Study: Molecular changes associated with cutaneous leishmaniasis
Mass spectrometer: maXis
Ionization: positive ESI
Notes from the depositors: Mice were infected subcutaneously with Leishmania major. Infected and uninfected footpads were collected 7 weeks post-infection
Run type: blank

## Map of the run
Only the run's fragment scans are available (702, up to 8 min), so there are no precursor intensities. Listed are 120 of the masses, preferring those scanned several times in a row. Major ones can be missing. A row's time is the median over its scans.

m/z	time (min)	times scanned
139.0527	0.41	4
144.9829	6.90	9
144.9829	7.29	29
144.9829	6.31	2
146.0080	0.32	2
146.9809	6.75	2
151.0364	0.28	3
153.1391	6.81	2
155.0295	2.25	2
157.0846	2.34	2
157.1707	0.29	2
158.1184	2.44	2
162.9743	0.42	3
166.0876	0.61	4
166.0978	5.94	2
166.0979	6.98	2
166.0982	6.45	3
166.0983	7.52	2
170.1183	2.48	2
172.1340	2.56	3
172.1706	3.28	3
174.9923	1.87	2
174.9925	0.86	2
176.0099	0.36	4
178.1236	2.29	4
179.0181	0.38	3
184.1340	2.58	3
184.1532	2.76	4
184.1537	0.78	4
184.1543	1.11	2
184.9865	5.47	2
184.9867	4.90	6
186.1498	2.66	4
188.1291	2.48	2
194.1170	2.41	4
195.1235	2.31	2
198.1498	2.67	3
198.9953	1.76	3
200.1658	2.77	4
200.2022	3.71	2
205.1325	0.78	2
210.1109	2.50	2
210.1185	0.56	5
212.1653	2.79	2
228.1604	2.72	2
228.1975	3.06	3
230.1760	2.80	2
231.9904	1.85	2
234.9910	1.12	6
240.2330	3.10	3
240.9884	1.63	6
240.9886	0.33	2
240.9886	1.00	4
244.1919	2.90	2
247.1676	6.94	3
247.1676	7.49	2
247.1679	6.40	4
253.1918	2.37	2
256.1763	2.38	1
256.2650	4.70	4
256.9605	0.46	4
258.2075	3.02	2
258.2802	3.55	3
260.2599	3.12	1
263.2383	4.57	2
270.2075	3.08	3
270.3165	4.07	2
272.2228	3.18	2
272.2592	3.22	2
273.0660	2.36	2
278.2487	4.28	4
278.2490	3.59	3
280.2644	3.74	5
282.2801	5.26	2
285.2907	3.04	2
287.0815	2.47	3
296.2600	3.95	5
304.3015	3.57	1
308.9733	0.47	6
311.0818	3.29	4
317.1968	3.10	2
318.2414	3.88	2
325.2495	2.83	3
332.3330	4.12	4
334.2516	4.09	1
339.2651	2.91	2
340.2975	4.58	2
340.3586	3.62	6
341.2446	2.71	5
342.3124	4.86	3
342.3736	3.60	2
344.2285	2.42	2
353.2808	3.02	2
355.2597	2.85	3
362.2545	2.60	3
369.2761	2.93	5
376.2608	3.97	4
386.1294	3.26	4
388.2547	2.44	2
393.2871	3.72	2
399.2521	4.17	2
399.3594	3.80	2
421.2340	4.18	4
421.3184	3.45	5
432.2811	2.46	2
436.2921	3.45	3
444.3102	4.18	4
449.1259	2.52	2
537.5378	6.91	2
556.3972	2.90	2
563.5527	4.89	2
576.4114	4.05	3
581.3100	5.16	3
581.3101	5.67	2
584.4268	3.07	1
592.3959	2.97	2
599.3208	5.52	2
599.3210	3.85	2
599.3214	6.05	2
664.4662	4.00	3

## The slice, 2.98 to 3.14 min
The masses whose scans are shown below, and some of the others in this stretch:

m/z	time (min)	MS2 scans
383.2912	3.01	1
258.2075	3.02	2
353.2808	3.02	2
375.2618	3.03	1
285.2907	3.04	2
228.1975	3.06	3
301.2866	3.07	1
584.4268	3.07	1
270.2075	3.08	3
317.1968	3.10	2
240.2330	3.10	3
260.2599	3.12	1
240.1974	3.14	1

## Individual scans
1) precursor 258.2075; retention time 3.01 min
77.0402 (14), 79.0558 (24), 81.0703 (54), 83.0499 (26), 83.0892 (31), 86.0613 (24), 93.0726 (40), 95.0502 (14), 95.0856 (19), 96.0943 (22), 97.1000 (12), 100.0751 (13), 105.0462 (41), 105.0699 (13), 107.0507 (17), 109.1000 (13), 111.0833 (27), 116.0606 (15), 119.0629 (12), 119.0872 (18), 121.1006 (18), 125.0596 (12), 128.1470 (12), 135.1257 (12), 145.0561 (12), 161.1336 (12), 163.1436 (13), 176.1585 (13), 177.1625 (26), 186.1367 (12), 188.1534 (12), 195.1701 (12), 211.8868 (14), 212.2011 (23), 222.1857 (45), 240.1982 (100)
Likely formula C14H27NO3 ([M+H]+, ion C14H28NO3+). Estimated probability 0.73.
Peaks: 77.0402 = C6H5+; 79.0558 = C6H7+; 81.0703 = C6H9+; 83.0499 = C5H7O+; 86.0613 = C4H8NO+; 95.0502 = C6H7O+; 95.0856 = C7H11+; 97.1000 = C7H13+; 100.0751 = C5H10NO+; 105.0699 = C8H9+; 107.0507 = C7H7O+; 109.1000 = C8H13+; 119.0872 = C9H11+; 121.1006 = C9H13+; 125.0596 = C7H9O2+; 161.1336 = C12H17+; 177.1625 = C13H21+; 212.2011 = C13H26NO+; 222.1857 = C14H24NO+; 240.1982 = C14H26NO2+

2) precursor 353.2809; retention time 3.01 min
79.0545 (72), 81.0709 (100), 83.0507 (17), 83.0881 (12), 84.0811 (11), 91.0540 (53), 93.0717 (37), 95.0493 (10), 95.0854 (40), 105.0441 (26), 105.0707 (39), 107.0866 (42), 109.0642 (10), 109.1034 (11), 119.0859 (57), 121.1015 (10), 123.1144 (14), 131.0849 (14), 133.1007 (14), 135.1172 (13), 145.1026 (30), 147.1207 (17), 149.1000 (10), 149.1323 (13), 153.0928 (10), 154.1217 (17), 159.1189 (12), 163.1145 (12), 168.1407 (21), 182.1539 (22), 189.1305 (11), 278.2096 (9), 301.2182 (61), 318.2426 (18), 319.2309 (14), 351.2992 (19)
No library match. Tentative formulas, best first: C20H37N2O3+, score 0.48. Mass differences fit H2O + NH3 to 318.2426. Small ions: 107.0866 C8H11+, 93.0717 C7H9+, 84.0811 C5H10N+, 81.0709 C6H9+.

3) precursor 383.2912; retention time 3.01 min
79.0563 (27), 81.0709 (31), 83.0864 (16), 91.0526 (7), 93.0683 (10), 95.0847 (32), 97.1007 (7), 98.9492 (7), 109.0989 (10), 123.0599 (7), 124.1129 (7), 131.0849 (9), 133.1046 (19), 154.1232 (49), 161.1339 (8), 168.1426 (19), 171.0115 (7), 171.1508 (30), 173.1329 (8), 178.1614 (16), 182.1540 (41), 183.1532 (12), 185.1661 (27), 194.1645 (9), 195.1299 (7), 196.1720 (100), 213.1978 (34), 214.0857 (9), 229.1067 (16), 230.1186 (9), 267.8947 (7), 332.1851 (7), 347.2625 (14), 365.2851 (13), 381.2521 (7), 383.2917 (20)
Ion formula C21H39N2O4+; adduct and structure open. Estimated probability 0.96.
Peaks: 81.0709 = C6H9+; 83.0864 = C6H11+; 91.0526 = C7H7+; 93.0683 = C7H9+; 95.0847 = C7H11+; 97.1007 = C7H13+; 124.1129 = C8H14N+; 131.0849 = C10H11+; 154.1232 = C9H16NO+; 161.1339 = C12H17+; 171.1508 = C9H19N2O+; 173.1329 = C13H17+; 178.1614 = C12H20N+; 182.1540 = C11H20NO+; 185.1661 = C10H21N2O+; 196.1720 = C12H22NO+; 213.1978 = C12H25N2O+; 383.2917 = C21H39N2O4+ precursor

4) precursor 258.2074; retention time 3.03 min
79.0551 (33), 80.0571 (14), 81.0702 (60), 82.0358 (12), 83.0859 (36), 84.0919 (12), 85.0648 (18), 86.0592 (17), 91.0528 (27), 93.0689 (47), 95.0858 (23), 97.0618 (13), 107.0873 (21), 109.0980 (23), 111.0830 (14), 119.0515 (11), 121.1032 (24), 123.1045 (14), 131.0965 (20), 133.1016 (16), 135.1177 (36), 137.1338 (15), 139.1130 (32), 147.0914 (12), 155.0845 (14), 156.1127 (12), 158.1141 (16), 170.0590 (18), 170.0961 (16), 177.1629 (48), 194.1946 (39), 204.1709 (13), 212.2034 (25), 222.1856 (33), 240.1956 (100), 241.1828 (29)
Likely formula C14H27NO3 ([M+H]+, ion C14H28NO3+). Estimated probability 0.83.
Peaks: 79.0551 = C6H7+; 81.0702 = C6H9+; 83.0859 = C6H11+; 85.0648 = C5H9O+; 86.0592 = C4H8NO+; 91.0528 = C7H7+; 93.0689 = C7H9+; 95.0858 = C7H11+; 107.0873 = C8H11+; 121.1032 = C9H13+; 133.1016 = C10H13+; 135.1177 = C10H15+; 137.1338 = C10H17+; 139.1130 = C9H15O+; 177.1629 = C13H21+; 212.2034 = C13H26NO+; 222.1856 = C14H24NO+; 240.1956 = C14H26NO2+; 241.1828 = C14H25O3+

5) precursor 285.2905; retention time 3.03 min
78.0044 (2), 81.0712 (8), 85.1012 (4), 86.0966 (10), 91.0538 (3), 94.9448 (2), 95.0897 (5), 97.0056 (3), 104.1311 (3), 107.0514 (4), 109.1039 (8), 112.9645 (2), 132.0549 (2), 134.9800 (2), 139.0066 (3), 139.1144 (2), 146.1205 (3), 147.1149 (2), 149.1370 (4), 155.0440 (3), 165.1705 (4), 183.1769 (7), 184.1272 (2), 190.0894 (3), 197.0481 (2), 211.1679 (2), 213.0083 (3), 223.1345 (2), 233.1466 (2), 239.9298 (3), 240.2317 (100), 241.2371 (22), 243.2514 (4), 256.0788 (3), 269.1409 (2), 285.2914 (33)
Likely formula C17H36N2O ([M+H]+, ion C17H37N2O+). Estimated probability 0.97.
Peaks: 81.0712 = C6H9+; 85.1012 = C6H13+; 86.0966 = C5H12N+; 240.2317 = C15H30NO+; 285.2914 = C17H37N2O+ precursor
Chance of each structure for C17H36N2O [M+H]+: 0.21 N-[3-(Dimethylamino)propyl]dodecanamide, CCCCCCCCCCCC(=O)NCCCN(C)C; 0.07 N-[2-(dimethylamino)ethyl]tridecanamide, CCCCCCCCCCCCC(=O)NCCN(C)C; 0.06 N-[3-(ethylamino)propyl]dodecanamide, CCCCCCCCCCCC(=O)NCCCNCC; 0.66 other

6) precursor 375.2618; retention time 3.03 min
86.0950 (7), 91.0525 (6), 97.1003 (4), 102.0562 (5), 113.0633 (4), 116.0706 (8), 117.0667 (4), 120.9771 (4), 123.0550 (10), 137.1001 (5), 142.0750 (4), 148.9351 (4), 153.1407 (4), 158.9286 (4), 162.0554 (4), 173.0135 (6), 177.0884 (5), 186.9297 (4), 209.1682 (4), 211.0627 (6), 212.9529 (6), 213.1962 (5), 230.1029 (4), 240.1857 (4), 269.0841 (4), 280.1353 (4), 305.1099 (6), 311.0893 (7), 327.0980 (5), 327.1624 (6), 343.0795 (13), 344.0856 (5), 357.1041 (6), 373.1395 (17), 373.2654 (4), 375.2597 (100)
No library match. No formula scored well. Small ions: 153.1407 C9H17N2+, 116.0706 C5H10NO2+, 102.0562 C4H8NO2+, 97.1003 C7H13+, 86.0950 C5H12N+. Commonly read as 86.0950 (leucine or isoleucine immonium), though other structures fit.

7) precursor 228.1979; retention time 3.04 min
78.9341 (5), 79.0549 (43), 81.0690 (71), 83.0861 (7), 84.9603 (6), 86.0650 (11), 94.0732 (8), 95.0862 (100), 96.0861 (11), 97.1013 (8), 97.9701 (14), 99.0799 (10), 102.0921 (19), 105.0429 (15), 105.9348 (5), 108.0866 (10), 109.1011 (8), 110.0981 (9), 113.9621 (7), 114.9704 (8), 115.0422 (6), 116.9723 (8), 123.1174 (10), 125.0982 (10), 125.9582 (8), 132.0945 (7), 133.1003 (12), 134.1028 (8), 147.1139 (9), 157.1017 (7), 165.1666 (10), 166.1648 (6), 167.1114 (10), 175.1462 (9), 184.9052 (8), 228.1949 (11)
Tentative composition C13H26NO2+. Estimated probability 0.71.
Peaks: 79.0549 = C6H7+; 81.0690 = C6H9+; 83.0861 = C6H11+; 95.0862 = C7H11+; 97.1013 = C7H13+; 99.0799 = C6H11O+; 102.0921 = C5H12NO+; 109.1011 = C8H13+; 110.0981 = C7H12N+; 123.1174 = C9H15+; 133.1003 = C10H13+; 228.1949 = C13H26NO2+ precursor

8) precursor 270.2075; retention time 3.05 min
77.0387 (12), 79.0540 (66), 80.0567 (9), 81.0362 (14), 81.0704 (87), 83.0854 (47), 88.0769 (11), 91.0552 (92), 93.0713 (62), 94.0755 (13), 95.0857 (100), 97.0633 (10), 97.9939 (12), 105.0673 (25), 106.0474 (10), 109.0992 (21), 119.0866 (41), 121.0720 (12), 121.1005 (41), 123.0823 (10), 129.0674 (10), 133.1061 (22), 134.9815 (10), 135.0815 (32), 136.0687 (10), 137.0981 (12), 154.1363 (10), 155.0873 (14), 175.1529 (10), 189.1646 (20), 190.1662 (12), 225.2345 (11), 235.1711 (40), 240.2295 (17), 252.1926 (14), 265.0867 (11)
Ion formula C15H28NO3+; adduct and structure open. Estimated probability 1.00.
Peaks: 77.0387 = C6H5+; 79.0540 = C6H7+; 81.0704 = C6H9+; 83.0854 = C6H11+; 88.0769 = C4H10NO+; 91.0552 = C7H7+; 93.0713 = C7H9+; 95.0857 = C7H11+; 97.0633 = C6H9O+; 119.0866 = C9H11+; 121.1005 = C9H13+; 123.0823 = C8H11O+; 135.0815 = C9H11O+; 137.0981 = C9H13O+; 189.1646 = C14H21+; 235.1711 = C15H23O2+

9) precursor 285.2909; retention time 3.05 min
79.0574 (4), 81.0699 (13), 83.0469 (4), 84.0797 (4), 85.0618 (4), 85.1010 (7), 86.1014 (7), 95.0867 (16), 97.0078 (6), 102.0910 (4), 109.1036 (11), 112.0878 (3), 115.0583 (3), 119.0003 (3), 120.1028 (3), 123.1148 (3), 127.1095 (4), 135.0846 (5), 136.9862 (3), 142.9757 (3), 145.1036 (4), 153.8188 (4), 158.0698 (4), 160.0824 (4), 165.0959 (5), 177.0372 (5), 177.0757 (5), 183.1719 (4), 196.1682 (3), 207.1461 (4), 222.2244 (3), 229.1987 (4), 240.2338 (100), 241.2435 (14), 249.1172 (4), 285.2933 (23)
Tentatively N-[3-(Dimethylamino)propyl]dodecanamide, CCCCCCCCCCCC(=O)NCCCN(C)C or a related isomer (C17H36N2O, [M+H]+). Estimated probability 0.57.
Peaks: 81.0699 = C6H9+; 85.1010 = C6H13+; 95.0867 = C7H11+; 240.2338 = C15H30NO+; 285.2933 = C17H37N2O+ precursor
Chance of each structure for C17H36N2O [M+H]+: 0.31 N-[3-(Dimethylamino)propyl]dodecanamide, CCCCCCCCCCCC(=O)NCCCN(C)C; 0.16 N-[2-(dimethylamino)ethyl]tridecanamide, CCCCCCCCCCCCC(=O)NCCN(C)C; 0.07 N-[3-(ethylamino)propyl]dodecanamide, CCCCCCCCCCCC(=O)NCCCNCC; 0.46 other

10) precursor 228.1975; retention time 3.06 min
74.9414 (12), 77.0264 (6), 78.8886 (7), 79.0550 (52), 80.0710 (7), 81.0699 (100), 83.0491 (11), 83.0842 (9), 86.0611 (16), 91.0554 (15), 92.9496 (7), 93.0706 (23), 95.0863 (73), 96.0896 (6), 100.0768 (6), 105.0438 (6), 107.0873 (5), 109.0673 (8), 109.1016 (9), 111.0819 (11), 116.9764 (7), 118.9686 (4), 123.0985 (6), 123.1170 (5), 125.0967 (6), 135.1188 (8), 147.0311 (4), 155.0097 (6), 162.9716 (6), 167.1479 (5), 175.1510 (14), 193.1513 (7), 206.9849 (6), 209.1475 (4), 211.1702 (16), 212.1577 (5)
Ion formula C13H26NO2+; adduct and structure open. Estimated probability 0.98.
Peaks: 79.0550 = C6H7+; 81.0699 = C6H9+; 83.0491 = C5H7O+; 83.0842 = C6H11+; 86.0611 = C4H8NO+; 91.0554 = C7H7+; 93.0706 = C7H9+; 95.0863 = C7H11+; 100.0768 = C5H10NO+; 107.0873 = C8H11+; 109.1016 = C8H13+; 111.0819 = C7H11O+; 123.1170 = C9H15+; 125.0967 = C8H13O+; 135.1188 = C10H15+; 211.1702 = C13H23O2+

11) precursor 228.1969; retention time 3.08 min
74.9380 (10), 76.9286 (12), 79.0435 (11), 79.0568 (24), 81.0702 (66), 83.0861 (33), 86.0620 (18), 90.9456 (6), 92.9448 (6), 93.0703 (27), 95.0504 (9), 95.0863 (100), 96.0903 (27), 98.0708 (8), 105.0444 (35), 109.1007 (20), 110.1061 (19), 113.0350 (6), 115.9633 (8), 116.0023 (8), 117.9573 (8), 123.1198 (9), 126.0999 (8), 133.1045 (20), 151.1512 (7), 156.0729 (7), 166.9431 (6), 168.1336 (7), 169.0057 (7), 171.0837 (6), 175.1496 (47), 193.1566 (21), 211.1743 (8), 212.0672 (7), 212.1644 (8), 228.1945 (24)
Likely formula C13H25NO2 ([M+H]+, ion C13H26NO2+). Estimated probability 0.86.
Peaks: 81.0702 = C6H9+; 83.0861 = C6H11+; 86.0620 = C4H8NO+; 93.0703 = C7H9+; 95.0504 = C6H7O+; 95.0863 = C7H11+; 109.1007 = C8H13+; 175.1496 = C13H19+; 212.1644 = C12H22NO2+; 228.1945 = C13H26NO2+ precursor

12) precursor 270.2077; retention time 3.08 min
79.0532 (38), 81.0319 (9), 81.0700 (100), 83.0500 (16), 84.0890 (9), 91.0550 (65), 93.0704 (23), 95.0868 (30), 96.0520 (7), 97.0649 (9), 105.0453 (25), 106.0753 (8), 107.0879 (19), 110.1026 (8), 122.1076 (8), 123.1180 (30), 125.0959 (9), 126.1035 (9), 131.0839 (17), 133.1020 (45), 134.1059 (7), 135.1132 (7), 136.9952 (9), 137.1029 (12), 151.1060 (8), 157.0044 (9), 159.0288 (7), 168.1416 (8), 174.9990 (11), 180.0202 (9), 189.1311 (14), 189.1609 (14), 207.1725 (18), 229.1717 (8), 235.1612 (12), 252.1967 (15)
Ion formula C15H28NO3+; adduct and structure open. Estimated probability 0.90.
Peaks: 79.0532 = C6H7+; 81.0319 = C5H5O+; 81.0700 = C6H9+; 83.0500 = C5H7O+; 91.0550 = C7H7+; 93.0704 = C7H9+; 95.0868 = C7H11+; 97.0649 = C6H9O+; 123.1180 = C9H15+; 125.0959 = C8H13O+; 131.0839 = C10H11+; 133.1020 = C10H13+; 207.1725 = C14H23O+; 252.1967 = C15H26NO2+

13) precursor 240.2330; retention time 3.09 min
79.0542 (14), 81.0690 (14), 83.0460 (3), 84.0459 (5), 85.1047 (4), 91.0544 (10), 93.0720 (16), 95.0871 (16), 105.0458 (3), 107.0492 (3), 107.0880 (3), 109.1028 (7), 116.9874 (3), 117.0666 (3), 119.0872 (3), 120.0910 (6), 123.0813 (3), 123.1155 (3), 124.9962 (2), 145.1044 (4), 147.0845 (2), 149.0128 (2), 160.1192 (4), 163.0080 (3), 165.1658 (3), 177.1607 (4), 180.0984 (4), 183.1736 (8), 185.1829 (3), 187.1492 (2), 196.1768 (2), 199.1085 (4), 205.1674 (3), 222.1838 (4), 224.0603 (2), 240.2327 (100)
Tentative composition C15H30NO+. Possibly formed in the source.

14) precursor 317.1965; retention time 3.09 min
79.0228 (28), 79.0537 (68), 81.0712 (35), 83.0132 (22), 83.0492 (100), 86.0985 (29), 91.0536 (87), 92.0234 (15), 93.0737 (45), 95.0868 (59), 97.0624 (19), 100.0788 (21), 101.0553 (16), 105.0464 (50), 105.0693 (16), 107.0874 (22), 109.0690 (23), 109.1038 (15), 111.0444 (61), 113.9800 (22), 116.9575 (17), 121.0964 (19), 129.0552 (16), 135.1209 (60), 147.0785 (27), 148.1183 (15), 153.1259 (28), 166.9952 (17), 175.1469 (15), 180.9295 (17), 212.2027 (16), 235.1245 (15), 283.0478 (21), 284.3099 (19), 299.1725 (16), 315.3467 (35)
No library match. Tentative formulas, best first: C17H25N4O2+, score 0.13. Small ions: 107.0874 C8H11+, 95.0868 C7H11+, 86.0985 C5H12N+, 81.0712 C6H9+. Commonly read as 86.0985 (leucine or isoleucine immonium), though other structures fit.

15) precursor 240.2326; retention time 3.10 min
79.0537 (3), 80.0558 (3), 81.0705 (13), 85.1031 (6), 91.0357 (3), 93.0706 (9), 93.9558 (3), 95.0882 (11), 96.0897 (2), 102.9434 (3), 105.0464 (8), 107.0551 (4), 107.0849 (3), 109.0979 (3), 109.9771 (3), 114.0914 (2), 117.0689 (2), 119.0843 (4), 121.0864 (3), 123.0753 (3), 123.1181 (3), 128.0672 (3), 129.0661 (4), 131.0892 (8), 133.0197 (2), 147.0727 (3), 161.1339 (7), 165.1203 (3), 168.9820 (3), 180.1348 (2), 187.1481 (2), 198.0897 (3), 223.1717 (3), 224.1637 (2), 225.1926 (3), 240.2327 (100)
Tentative composition C15H30NO+. Possibly formed in the source.

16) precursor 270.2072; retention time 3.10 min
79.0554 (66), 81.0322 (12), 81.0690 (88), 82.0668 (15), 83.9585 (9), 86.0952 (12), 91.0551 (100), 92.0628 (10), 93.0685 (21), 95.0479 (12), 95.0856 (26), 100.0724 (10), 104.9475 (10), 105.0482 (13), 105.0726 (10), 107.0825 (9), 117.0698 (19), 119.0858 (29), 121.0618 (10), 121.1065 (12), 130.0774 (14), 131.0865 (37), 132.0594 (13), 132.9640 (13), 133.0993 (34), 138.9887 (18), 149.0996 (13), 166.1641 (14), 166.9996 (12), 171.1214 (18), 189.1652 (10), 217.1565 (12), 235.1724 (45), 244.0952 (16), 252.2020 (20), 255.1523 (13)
Ion formula C15H28NO3+; adduct and structure open. Estimated probability 0.99.
Peaks: 79.0554 = C6H7+; 81.0322 = C5H5O+; 81.0690 = C6H9+; 91.0551 = C7H7+; 93.0685 = C7H9+; 95.0479 = C6H7O+; 95.0856 = C7H11+; 117.0698 = C9H9+; 119.0858 = C9H11+; 131.0865 = C10H11+; 189.1652 = C14H21+; 235.1724 = C15H23O2+

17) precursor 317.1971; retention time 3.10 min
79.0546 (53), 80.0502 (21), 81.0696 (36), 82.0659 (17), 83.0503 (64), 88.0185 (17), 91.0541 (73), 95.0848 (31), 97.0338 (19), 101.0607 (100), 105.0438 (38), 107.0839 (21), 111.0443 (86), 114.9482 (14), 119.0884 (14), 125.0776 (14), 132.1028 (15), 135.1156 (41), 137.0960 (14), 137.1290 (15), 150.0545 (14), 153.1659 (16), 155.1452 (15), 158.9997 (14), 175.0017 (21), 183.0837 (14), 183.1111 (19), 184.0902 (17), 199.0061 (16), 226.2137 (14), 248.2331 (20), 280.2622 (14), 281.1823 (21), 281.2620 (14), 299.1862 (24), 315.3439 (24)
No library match. Tentative formulas, best first: C17H25N4O2+, score 0.67. The first would be C17H24N4O2 as [M+H]+. Under C17H25N4O2+: fragments: 299.1862 C17H23N4O+, 183.1111 C9H15N2O2+, 155.1452 C10H19O+, 153.1659 C11H21+, 150.0545 C8H8NO2+, 137.0960 C9H13O+, 135.1156 C10H15+, 132.1028 C6H14NO2+, 111.0443 C6H7O2+, 107.0839 C8H11+, 105.0438 C6H5N2+, 101.0607 C5H9O2+, 95.0848 C7H11+, 91.0541 C7H7+, 83.0503 C5H7O+, 82.0659 C5H8N+, 81.0696 C6H9+, 80.0502 C5H6N+, 79.0546 C6H7+. Mass differences fit H2O to 299.1862.

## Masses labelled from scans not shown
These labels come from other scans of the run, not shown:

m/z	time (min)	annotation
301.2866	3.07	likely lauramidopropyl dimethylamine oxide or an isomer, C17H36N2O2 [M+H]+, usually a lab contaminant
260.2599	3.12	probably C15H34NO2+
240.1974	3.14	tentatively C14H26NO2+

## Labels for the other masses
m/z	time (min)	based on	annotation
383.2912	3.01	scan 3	C21H39N2O4+
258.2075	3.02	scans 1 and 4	probably C14H27NO3 [M+H]+
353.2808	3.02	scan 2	no label
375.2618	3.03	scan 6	no label
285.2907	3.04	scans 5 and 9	tentatively N-[3-(Dimethylamino)propyl]dodecanamide or an isomer, C17H36N2O [M+H]+, usually a lab contaminant
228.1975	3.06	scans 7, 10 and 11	probably C13H25NO2 [M+H]+
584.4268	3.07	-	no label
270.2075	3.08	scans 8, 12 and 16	C15H28NO3+
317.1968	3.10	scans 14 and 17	no label
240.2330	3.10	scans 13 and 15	tentatively C15H30NO+